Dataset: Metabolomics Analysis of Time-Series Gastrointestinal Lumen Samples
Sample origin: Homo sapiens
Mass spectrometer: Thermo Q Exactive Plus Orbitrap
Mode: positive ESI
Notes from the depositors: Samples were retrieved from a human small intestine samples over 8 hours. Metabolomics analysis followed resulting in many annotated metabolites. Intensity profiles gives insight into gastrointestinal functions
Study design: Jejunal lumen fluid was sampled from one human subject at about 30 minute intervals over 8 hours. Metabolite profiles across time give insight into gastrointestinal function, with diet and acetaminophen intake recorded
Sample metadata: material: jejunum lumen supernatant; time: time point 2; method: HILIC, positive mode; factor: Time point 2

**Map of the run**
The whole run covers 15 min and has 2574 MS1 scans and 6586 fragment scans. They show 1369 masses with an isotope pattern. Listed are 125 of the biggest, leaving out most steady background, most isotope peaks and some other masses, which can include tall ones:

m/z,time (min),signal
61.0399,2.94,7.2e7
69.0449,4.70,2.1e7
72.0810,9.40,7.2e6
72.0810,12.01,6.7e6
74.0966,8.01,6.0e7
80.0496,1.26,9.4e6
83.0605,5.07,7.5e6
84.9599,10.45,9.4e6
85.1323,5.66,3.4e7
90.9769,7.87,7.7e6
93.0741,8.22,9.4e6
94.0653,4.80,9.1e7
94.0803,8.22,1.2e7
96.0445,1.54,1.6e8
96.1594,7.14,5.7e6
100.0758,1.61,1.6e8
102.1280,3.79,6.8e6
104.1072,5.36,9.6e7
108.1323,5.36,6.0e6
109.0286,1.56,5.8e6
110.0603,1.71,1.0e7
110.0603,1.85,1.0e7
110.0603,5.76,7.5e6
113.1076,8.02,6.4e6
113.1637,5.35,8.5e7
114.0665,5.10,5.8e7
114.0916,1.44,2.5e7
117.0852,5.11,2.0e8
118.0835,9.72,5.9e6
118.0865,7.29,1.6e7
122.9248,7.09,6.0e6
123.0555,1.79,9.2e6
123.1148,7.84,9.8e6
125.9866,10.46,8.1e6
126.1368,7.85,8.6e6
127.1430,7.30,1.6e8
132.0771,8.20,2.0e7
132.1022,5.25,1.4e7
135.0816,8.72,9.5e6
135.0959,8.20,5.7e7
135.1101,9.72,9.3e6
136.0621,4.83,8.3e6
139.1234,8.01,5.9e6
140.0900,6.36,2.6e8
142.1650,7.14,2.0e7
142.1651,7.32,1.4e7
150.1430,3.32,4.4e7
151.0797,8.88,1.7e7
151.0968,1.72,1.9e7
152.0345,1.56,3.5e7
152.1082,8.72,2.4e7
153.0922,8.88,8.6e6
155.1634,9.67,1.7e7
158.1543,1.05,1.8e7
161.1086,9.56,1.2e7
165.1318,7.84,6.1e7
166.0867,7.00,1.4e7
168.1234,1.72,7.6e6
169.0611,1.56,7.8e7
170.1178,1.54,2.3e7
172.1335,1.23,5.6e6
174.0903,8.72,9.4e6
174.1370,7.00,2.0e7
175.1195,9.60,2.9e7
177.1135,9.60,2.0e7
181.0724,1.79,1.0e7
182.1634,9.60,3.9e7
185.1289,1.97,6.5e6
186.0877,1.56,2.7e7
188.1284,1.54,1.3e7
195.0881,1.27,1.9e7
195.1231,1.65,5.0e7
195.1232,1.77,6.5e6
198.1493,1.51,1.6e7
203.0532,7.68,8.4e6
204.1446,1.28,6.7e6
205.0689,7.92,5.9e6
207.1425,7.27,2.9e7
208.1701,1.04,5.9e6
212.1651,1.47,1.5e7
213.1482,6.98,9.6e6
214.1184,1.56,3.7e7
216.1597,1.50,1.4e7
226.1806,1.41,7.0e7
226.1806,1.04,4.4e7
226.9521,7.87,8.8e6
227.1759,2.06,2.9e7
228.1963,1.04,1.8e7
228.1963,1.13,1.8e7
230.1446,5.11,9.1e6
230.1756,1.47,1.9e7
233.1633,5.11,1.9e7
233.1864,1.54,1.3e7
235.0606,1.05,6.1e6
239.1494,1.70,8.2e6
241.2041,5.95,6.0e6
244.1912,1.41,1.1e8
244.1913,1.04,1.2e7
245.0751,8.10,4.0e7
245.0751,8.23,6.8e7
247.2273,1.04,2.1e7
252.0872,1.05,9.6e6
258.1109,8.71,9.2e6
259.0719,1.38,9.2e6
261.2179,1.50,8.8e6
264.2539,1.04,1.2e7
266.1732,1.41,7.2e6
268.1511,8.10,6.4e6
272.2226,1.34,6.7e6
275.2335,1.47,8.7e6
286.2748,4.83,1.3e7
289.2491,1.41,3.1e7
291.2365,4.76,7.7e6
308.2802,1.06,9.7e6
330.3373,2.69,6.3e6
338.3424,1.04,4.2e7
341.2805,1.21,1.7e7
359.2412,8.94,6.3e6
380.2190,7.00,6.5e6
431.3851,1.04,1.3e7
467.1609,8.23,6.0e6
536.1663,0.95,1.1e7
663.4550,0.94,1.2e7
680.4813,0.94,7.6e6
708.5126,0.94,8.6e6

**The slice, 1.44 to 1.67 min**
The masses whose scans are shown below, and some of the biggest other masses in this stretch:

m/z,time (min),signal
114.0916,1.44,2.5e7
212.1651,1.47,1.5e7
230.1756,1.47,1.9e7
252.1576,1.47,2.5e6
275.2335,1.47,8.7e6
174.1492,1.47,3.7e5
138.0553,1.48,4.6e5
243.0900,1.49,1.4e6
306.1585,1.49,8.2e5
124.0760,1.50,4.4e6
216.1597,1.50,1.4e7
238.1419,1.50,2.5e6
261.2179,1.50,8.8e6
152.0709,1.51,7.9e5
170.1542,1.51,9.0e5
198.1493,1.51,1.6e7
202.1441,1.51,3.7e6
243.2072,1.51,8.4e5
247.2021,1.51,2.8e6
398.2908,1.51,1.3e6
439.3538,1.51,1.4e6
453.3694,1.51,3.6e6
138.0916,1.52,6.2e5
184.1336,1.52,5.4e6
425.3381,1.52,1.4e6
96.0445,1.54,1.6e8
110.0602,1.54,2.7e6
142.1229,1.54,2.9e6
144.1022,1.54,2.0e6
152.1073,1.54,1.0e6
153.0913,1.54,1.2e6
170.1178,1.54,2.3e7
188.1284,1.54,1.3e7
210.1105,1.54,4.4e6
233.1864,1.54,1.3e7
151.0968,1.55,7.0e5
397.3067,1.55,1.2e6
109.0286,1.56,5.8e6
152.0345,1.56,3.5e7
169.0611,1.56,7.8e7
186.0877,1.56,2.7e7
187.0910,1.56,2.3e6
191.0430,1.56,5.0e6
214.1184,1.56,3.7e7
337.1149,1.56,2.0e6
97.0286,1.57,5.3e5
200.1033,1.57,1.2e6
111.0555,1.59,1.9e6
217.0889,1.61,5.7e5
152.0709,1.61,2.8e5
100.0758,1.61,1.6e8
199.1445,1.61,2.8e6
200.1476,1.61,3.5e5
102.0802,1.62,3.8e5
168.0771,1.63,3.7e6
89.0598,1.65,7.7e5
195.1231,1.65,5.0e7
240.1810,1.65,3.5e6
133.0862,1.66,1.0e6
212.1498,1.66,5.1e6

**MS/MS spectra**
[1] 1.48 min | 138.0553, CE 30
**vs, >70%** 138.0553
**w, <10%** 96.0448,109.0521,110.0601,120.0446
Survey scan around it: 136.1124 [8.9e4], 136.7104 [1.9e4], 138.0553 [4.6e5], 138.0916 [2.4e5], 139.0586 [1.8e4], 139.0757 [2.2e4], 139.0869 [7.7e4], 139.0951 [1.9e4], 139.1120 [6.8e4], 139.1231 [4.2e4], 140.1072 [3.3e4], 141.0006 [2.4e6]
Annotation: Composition C7H8NO2+; not identified further. Estimated probability 1.00.
Peaks: 96.0448 C5H6NO+ loss of C2H2O; 109.0521 C6H7NO+•; 110.0601 C6H8NO+ loss of CO; 120.0446 C7H6NO+ loss of H2O; 138.0553 C7H8NO2+ precursor

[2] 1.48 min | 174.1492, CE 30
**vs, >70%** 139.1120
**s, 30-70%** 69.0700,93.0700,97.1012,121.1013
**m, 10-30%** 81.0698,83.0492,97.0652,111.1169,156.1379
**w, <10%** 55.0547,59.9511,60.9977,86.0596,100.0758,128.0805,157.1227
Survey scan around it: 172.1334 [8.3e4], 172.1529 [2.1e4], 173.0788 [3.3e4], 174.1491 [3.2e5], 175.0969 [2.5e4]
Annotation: Ion C9H20NO2+, likely [M+H]+ of C9H19NO2; structure open. Estimated probability 0.90. Class: Fatty Acyls.
Peaks: 55.0547 C4H7+; 69.0700 C5H9+; 81.0698 C6H9+; 83.0492 C5H7O+; 86.0596 C4H8NO+ loss of C5H12O; 93.0700 C7H9+; 97.0652 C6H9O+; 97.1012 C7H13+ loss of C2H7NO2; 100.0758 C5H10NO+ loss of C4H10O; 111.1169 C8H15+ loss of CH5NO2; 121.1013 C9H13+ loss of 2 H2O + NH3; 139.1120 C9H15O+ loss of H2O + NH3; 156.1379 C9H18NO+ loss of H2O; 157.1227 C9H17O2+ loss of NH3

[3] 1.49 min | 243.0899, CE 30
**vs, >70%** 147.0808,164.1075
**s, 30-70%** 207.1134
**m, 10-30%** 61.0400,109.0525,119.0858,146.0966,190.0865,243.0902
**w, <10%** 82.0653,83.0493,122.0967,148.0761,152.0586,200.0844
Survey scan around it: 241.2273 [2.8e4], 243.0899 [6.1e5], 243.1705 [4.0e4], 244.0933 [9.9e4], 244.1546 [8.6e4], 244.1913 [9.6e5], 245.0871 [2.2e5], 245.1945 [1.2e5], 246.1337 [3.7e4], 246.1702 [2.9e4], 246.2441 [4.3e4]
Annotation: Ion formula probably C11H16ClN2O2+. Estimated probability 0.81.
Peaks: 82.0653 C5H8N+; 109.0525 C3H10ClN2+; 119.0858 C9H11+; 122.0967 C8H12N+; 146.0966 C10H12N+ loss of CH4ClNO2; 147.0808 C10H11O+ loss of CH5ClN2O; 148.0761 C9H10NO+ loss of C2H6ClNO; 164.1075 C10H14NO+ loss of CH2ClNO; 207.1134 C11H15N2O2+ loss of HCl; 243.0902 C11H16ClN2O2+ precursor

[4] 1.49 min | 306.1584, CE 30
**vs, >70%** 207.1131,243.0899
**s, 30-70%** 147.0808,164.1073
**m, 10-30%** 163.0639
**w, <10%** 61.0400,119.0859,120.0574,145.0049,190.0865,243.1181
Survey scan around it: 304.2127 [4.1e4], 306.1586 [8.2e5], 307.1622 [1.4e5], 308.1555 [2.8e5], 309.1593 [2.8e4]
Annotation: Formula candidates: C12H25N3O4P+ 0.76; C13H25ClN3O3+ 0.08. Top candidate: [M+H]+ of C12H24N3O4P. Under C12H25N3O4P+: peaks explained: 243.0899 C10H16N2O3P+, 164.1073 C10H14NO+, 147.0808 C10H11O+.

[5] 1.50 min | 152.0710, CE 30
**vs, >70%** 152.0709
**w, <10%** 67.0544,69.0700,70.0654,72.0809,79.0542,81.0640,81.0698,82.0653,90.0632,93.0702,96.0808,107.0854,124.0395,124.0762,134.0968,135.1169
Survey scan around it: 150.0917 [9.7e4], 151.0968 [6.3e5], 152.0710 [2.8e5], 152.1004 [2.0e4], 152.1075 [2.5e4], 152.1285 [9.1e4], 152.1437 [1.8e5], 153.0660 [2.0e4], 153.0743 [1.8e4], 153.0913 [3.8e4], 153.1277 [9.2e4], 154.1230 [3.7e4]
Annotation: Ion C8H10NO2+, likely [M+H]+ of C8H9NO2; structure open. Estimated probability 0.86. The spectrum may be mixed.
Ranked candidates for C8H9NO2 [M+H]+: 0.36 1,2,3,6-Tetrahydrophthalimide, O=C1NC(=O)C2CC=CCC12; 0.05 2-methyl-5,6-dihydro-4H-cyclopenta[c]pyrrole-1,3-dione, CN1C(=O)C2=C(CCC2)C1=O; 0.03 3-(dimethylamino)cyclohexa-3,5-diene-1,2-dione, CN(C)C1=CC=CC(=O)C1=O; 0.56 none of these
Peaks: 67.0544 C5H7+ loss of C3H3NO2; 69.0700 C5H9+ loss of C3HNO2; 70.0654 C4H8N+ loss of C4H2O2; 79.0542 C6H7+ loss of C2H3NO2; 81.0698 C6H9+ loss of C2HNO2; 82.0653 C5H8N+ loss of C3H2O2; 93.0702 C7H9+ loss of CHNO2; 96.0808 C6H10N+ loss of C2O2; 124.0395 C6H6NO2+ loss of C2H4; 124.0762 C7H10NO+ loss of CO; 152.0709 C8H10NO2+ precursor

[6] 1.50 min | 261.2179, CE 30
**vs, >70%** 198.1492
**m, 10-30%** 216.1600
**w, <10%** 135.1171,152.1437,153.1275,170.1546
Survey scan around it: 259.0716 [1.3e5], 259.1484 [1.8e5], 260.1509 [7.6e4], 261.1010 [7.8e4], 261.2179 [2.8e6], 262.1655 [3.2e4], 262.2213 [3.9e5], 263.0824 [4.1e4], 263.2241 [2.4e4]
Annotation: Composition C13H29N2O3+; not identified further. Estimated probability 0.98.
Peaks: 135.1171 C10H15+; 198.1492 C11H20NO2+; 216.1600 C11H22NO3+ loss of C2H7N

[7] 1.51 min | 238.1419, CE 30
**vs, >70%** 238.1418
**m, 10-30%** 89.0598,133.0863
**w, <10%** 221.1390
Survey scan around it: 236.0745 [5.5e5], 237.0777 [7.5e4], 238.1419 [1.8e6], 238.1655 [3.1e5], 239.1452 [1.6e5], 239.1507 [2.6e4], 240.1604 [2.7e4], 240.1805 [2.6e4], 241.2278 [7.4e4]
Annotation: Ion formula probably C11H21NNaO3+. Estimated probability 0.61.
Ranked candidates for C11H21NO3 [M+Na]+: 0.13 Hexaminolevulinate, CCCCCCOC(=O)CCC(=O)CN; 0.87 none of these

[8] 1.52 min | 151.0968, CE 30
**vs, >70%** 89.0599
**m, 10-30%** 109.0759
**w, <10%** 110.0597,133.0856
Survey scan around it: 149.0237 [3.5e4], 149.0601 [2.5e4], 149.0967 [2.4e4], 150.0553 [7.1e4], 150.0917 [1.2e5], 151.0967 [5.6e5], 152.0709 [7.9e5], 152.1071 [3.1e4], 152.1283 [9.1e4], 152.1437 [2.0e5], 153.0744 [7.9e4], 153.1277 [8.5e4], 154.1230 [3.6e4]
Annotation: [M+H]+ of C6H14O4, probably Triethylene glycol, OCCOCCOCCO. Estimated probability 0.78. Class: Organooxygen compounds.
Ranked candidates for C6H14O4 [M+H]+: 0.78 Triethylene glycol, OCCOCCOCCO; 0.22 none of these
Peaks: 89.0599 C4H9O2+ loss of C2H6O2

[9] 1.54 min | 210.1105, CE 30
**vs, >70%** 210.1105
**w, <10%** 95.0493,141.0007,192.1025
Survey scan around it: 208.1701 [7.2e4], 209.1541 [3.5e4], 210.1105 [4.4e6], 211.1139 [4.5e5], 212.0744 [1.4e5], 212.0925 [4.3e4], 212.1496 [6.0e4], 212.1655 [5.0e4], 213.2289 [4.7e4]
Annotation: Composition C9H17NNaO3+; not identified further. This ion alone may not settle the call.

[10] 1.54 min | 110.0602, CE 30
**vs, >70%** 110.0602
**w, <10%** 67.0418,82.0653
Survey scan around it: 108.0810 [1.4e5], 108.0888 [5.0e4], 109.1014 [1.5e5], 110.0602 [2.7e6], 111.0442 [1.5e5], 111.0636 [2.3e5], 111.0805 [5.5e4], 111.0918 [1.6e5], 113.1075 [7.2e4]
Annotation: Ion C6H8NO+, likely [M+H]+ of C6H7NO; structure open. Estimated probability 0.86.
Ranked candidates for C6H7NO [M+H]+: 0.13 Cn1cccc1C=O; 0.07 3-Hydroxy-2-methylpyridine, Cc1ncccc1O; 0.05 6-Methyl-3-hydroxypyridine, Cc1ccc(O)cn1; 0.75 none of these
Peaks: 82.0653 C5H8N+ loss of CO; 110.0602 C6H8NO+ precursor

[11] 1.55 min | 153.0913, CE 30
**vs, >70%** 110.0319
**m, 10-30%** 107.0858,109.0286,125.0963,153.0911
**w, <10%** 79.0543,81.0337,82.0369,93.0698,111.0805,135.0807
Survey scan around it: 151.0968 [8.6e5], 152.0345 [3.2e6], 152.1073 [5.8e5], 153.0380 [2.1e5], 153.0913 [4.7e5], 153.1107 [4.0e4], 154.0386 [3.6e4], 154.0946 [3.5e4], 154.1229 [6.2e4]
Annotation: Composition C9H13O2+; not identified further. May be an in-source fragment. Some main peaks are unassigned, so the spectrum may be mixed.

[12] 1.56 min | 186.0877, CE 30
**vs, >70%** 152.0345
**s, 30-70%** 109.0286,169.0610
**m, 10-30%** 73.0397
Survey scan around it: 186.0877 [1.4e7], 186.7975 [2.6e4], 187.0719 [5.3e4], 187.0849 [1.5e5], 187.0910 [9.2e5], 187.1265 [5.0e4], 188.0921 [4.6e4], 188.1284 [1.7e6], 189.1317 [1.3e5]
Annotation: Composition C7H12N3O3+; not identified further. Estimated probability 0.98.
Ranked candidates for C7H8N2O3 [M+NH4]+: 0.14 NC(=O)NCc1ccc(C=O)o1 (in silico); 0.86 none of these
Peaks: 73.0397 C2H5N2O+; 109.0286 C6H5O2+ loss of CH7N3O; 169.0610 C7H9N2O3+ loss of NH3

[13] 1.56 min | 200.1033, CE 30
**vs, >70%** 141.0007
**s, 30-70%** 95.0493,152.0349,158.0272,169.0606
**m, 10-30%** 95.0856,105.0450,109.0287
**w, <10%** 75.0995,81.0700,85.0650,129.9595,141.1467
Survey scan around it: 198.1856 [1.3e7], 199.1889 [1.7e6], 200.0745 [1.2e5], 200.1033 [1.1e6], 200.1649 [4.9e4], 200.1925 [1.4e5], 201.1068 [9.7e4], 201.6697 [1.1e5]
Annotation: Mass differences fit CH5N to 169.0606. Small ions: 169.0606 C7H9N2O3+, 109.0287 C6H5O2+, 95.0856 C7H11+, 95.0493 C6H7O+, 85.0650 C5H9O+, 81.0700 C6H9+.

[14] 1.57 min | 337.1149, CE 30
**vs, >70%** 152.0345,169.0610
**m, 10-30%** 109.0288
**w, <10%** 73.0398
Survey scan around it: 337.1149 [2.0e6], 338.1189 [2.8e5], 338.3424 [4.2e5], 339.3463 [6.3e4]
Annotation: Comes out with scan 12, and together they fit one molecule, C7H8N2O3, as [M+NH4]+ there and [2M+H]+ here. That would make the ion C14H17N4O6+.
Peaks: 73.0398 C2H5N2O+; 109.0288 C6H5O2+; 152.0345 C7H6NO3+; 169.0610 C7H9N2O3+

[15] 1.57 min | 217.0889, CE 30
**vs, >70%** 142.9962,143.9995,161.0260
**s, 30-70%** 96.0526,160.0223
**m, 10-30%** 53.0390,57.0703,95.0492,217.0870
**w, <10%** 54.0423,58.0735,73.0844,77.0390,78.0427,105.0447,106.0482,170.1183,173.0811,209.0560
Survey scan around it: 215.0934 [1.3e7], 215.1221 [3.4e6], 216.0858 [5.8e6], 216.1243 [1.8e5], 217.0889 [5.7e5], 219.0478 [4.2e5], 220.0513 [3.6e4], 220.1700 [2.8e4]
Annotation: Probably not a sample metabolite as such: magnesium adduct ion, MgC4H16N3O4Na+. Estimated probability 0.55.

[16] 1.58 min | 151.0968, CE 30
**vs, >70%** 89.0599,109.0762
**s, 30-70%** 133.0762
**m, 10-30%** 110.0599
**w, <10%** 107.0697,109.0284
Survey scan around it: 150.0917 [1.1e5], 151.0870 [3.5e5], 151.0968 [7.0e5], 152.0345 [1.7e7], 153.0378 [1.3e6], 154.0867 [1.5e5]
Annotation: Composition C6H15O4+; not identified further. A better scan would help confirm this.

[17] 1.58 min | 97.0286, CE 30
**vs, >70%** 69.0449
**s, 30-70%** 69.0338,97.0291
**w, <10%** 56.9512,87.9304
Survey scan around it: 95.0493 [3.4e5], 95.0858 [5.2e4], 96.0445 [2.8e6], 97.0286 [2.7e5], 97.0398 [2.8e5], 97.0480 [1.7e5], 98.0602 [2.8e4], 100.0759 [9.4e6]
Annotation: Ion formula probably C5H5O2+. The spectrum may be mixed.

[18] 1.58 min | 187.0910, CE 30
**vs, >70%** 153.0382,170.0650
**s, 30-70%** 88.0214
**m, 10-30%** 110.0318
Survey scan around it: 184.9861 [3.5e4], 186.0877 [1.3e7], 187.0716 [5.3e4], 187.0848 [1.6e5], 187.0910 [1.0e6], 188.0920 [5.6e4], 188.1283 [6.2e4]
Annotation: Composition C7H12N3O3+; not identified further. What was isolated is the M+1 isotope of that ion.

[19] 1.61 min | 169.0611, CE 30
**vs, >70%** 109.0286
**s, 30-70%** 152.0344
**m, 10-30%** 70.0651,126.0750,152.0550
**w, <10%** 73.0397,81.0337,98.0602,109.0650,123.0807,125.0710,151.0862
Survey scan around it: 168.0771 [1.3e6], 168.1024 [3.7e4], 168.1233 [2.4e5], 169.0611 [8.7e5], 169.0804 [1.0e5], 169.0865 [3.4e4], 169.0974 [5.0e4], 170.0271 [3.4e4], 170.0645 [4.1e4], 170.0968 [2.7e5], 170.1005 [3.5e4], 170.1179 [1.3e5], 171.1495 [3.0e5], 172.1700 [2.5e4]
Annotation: Comes out with scan 12, and together they fit one molecule, C7H8N2O3, as [M+NH4]+ there and [M+H]+ here. That would make the ion C7H9N2O3+.
Peaks: 70.0651 C4H8N+ loss of C3HNO3; 73.0397 C2H5N2O+ loss of C5H4O2; 109.0286 C6H5O2+ loss of CH4N2O; 125.0710 C6H9N2O+ loss of CO2; 152.0344 C7H6NO3+ loss of NH3

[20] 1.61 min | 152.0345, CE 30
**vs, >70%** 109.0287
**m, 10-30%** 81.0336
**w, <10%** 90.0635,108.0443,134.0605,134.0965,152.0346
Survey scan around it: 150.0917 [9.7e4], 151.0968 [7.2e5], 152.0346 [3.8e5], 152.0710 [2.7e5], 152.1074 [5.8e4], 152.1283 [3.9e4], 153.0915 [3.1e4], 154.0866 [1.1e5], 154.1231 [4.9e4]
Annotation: Comes out with scan 12, and the two masses fit one molecule, C7H8N2O3, as [M+NH4]+ there and [M+H-NH3]+ here. The ion is then C7H6NO3+.
Peaks: 81.0336 C5H5O+ loss of C2HNO2; 109.0287 C6H5O2+ loss of HNCO; 152.0346 C7H6NO3+ precursor

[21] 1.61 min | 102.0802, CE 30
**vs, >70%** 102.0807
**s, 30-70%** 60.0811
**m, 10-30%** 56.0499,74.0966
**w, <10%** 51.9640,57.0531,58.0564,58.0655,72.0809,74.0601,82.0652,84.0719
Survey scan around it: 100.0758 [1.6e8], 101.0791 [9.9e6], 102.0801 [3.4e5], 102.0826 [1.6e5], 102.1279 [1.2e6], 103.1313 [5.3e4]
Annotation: Small ions: 74.0601 C3H8NO+, 72.0809 C4H10N+, 60.0811 C3H10N+, 58.0655 C3H8N+, 56.0499 C3H6N+. The spectrum may be mixed.

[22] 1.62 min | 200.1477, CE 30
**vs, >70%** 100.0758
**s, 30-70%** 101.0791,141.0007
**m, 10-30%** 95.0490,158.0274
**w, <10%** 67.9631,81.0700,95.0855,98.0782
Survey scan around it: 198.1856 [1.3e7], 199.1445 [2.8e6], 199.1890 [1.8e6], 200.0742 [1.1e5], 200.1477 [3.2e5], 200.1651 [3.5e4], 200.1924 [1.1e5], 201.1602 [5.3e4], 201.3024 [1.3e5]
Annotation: Small ions: 95.0855 C7H11+, 81.0700 C6H9+.

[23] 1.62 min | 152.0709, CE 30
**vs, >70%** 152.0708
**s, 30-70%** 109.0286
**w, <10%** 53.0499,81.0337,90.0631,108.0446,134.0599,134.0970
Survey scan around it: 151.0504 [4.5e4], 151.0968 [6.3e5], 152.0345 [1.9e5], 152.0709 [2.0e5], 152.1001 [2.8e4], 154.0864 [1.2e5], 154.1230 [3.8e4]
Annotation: Composition C8H10NO2+; not identified further. Estimated probability 1.00.
Ranked candidates: 0.07 Cc1occc1C(=O)OCCN as [M+H-H2O]+ (in silico); 0.05 2-methyl-2,3-dihydro-1,3-benzoxazol-5-ol, CC1Nc2cc(O)ccc2O1 as [M+H]+; 0.03 3,4-dihydro-2H-1,4-benzoxazin-6-ol, Oc1ccc2c(c1)NCCO2 as [M+H]+; 0.85 none of these
Peaks: 81.0337 C5H5O+ loss of C3H5NO; 109.0286 C6H5O2+ loss of C2H5N; 134.0599 C8H8NO+ loss of H2O; 152.0708 C8H10NO2+ precursor

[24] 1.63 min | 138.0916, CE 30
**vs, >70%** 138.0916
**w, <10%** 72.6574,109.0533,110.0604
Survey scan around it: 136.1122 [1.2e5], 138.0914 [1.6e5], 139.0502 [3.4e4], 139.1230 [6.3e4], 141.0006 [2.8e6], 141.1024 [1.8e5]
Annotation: Ion C8H12NO+, likely [M+H]+ of C8H11NO; structure open. Estimated probability 0.97.
Ranked candidates for C8H11NO [M+H]+: 0.11 p-phenetidine, CCOc1ccc(N)cc1; 0.05 4-(ethylamino)phenol, CCNc1ccc(O)cc1; 0.03 2-(ethylamino)phenol, CCNc1ccccc1O; 0.81 none of these
Peaks: 109.0533 C6H7NO+•; 110.0604 C6H8NO+ loss of C2H4; 138.0916 C8H12NO+ precursor

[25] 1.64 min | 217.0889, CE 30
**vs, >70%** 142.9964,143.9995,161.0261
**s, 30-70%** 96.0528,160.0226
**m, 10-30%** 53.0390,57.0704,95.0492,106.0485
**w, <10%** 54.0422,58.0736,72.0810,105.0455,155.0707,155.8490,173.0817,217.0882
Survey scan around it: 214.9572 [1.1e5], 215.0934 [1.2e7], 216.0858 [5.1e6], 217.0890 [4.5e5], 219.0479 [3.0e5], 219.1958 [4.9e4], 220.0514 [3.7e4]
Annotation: Probably not a sample metabolite as such: magnesium adduct ion, MgC4H16N3O4Na+. Estimated probability 0.55.

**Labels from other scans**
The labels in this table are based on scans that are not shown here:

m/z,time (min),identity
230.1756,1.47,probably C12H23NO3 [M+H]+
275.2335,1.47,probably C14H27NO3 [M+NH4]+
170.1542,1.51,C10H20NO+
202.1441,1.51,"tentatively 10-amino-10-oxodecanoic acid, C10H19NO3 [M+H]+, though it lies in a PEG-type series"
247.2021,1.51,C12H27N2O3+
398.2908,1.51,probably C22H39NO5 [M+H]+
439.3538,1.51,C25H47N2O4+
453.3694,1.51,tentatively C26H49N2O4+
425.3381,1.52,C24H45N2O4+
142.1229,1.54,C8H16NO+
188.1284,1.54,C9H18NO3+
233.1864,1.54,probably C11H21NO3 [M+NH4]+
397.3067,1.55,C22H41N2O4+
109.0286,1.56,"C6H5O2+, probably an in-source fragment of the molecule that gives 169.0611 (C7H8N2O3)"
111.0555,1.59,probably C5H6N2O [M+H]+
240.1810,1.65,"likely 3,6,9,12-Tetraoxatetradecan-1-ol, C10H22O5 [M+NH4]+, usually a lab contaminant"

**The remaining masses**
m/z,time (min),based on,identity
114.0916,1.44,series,"likely an ethoxylated polymer, in a series with steps of C2H4O"
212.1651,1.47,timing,probably [M+H-H2O]+ of the molecule that gives 230.1756 (C12H23NO3)
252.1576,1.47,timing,probably [M+Na]+ of the molecule that gives 230.1756 (C12H23NO3)
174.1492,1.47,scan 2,probably C9H19NO2 [M+H]+
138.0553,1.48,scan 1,C7H8NO2+
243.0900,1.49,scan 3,tentatively C11H16ClN2O2+
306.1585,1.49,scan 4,unknown
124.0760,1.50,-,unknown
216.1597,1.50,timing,probably an in-source fragment of the molecule that gives 261.2179 (C13H29N2O3+)
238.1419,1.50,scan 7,tentatively C11H21NNaO3+
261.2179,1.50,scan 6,C13H29N2O3+
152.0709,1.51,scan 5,probably C8H9NO2 [M+H]+ (the spectrum may be mixed)
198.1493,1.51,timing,probably an in-source fragment of the molecule that gives 261.2179 (C13H29N2O3+)
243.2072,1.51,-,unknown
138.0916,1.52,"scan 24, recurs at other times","probably C8H11NO [M+H]+ (perhaps background, or a peak's tail)"
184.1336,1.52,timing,"probably [M+H-H2O]+ of the molecule that gives 202.1441 (tentatively 10-amino-10-oxodecanoic acid), though it lies in a PEG-type series"
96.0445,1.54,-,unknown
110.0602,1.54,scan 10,probably C6H7NO [M+H]+
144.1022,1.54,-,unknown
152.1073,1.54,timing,probably [M+H-2H2O]+ of the molecule that gives 188.1284 (C9H17NO3)
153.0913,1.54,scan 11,probably C9H13O2+ (the spectrum may be mixed)
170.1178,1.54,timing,probably [M+H-H2O]+ of the molecule that gives 188.1284 (C9H17NO3)
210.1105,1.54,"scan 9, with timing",probably [M+Na]+ of the molecule that gives 188.1284 (C9H17NO3)
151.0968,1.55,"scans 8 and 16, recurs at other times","likely Triethylene glycol, C6H14O4 [M+H]+, usually a lab contaminant (perhaps background, or a peak's tail)"
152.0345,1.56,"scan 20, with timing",probably [M+H-NH3]+ of the molecule that gives 169.0611 (C7H8N2O3)
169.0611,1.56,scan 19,"C7H9N2O3+, which with 191.0430, 186.0877, 337.1149, 152.0345 and 109.0286 fits [M+H]+ of C7H8N2O3"
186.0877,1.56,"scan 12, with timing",probably [M+NH4]+ of the molecule that gives 169.0611 (C7H8N2O3)
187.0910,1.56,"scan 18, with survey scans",probably an isotope peak of 186.0877
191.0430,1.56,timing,probably [M+Na]+ of the molecule that gives 169.0611 (C7H8N2O3)
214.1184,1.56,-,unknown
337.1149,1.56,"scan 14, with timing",probably [2M+H]+ of the molecule that gives 169.0611 (C7H8N2O3)
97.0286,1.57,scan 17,tentatively C5H5O2+ (the spectrum may be mixed)
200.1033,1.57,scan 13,unknown
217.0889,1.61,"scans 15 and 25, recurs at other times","probably a magnesium adduct ion (perhaps background, or a peak's tail)"
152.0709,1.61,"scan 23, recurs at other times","C8H10NO2+ (perhaps background, or a peak's tail)"
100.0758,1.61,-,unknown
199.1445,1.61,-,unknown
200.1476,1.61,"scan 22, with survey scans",probably an isotope peak of 199.1445
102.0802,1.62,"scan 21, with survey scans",probably an isotope peak of 100.0758
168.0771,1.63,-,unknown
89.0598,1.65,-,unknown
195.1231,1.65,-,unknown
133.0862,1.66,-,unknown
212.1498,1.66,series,"likely an ethoxylated polymer, in a series with steps of C2H4O"

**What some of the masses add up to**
- At 1.47 min, 3 masses probably come from one molecule, C12H23NO3: 230.1756 [M+H]+, 252.1576 [M+Na]+ and 212.1651 [M+H-H2O]+.
- At 1.51 min, 2 masses probably come from one molecule, tentatively 10-amino-10-oxodecanoic acid (C10H19NO3), though it lies in a PEG-type series: 202.1441 [M+H]+ and 184.1336 [M+H-H2O]+.
- At 1.54 min, 4 masses probably come from one molecule, C9H17NO3: 188.1284 [M+H]+, 210.1105 [M+Na]+, 170.1178 [M+H-H2O]+ and 152.1073 [M+H-2H2O]+.
- At 1.56 min, 6 masses probably come from one molecule, C7H8N2O3: 169.0611 [M+H]+, 191.0430 [M+Na]+, 186.0877 [M+NH4]+, 337.1149 [2M+H]+, 152.0345 [M+H-NH3]+ and 109.0286 fragment.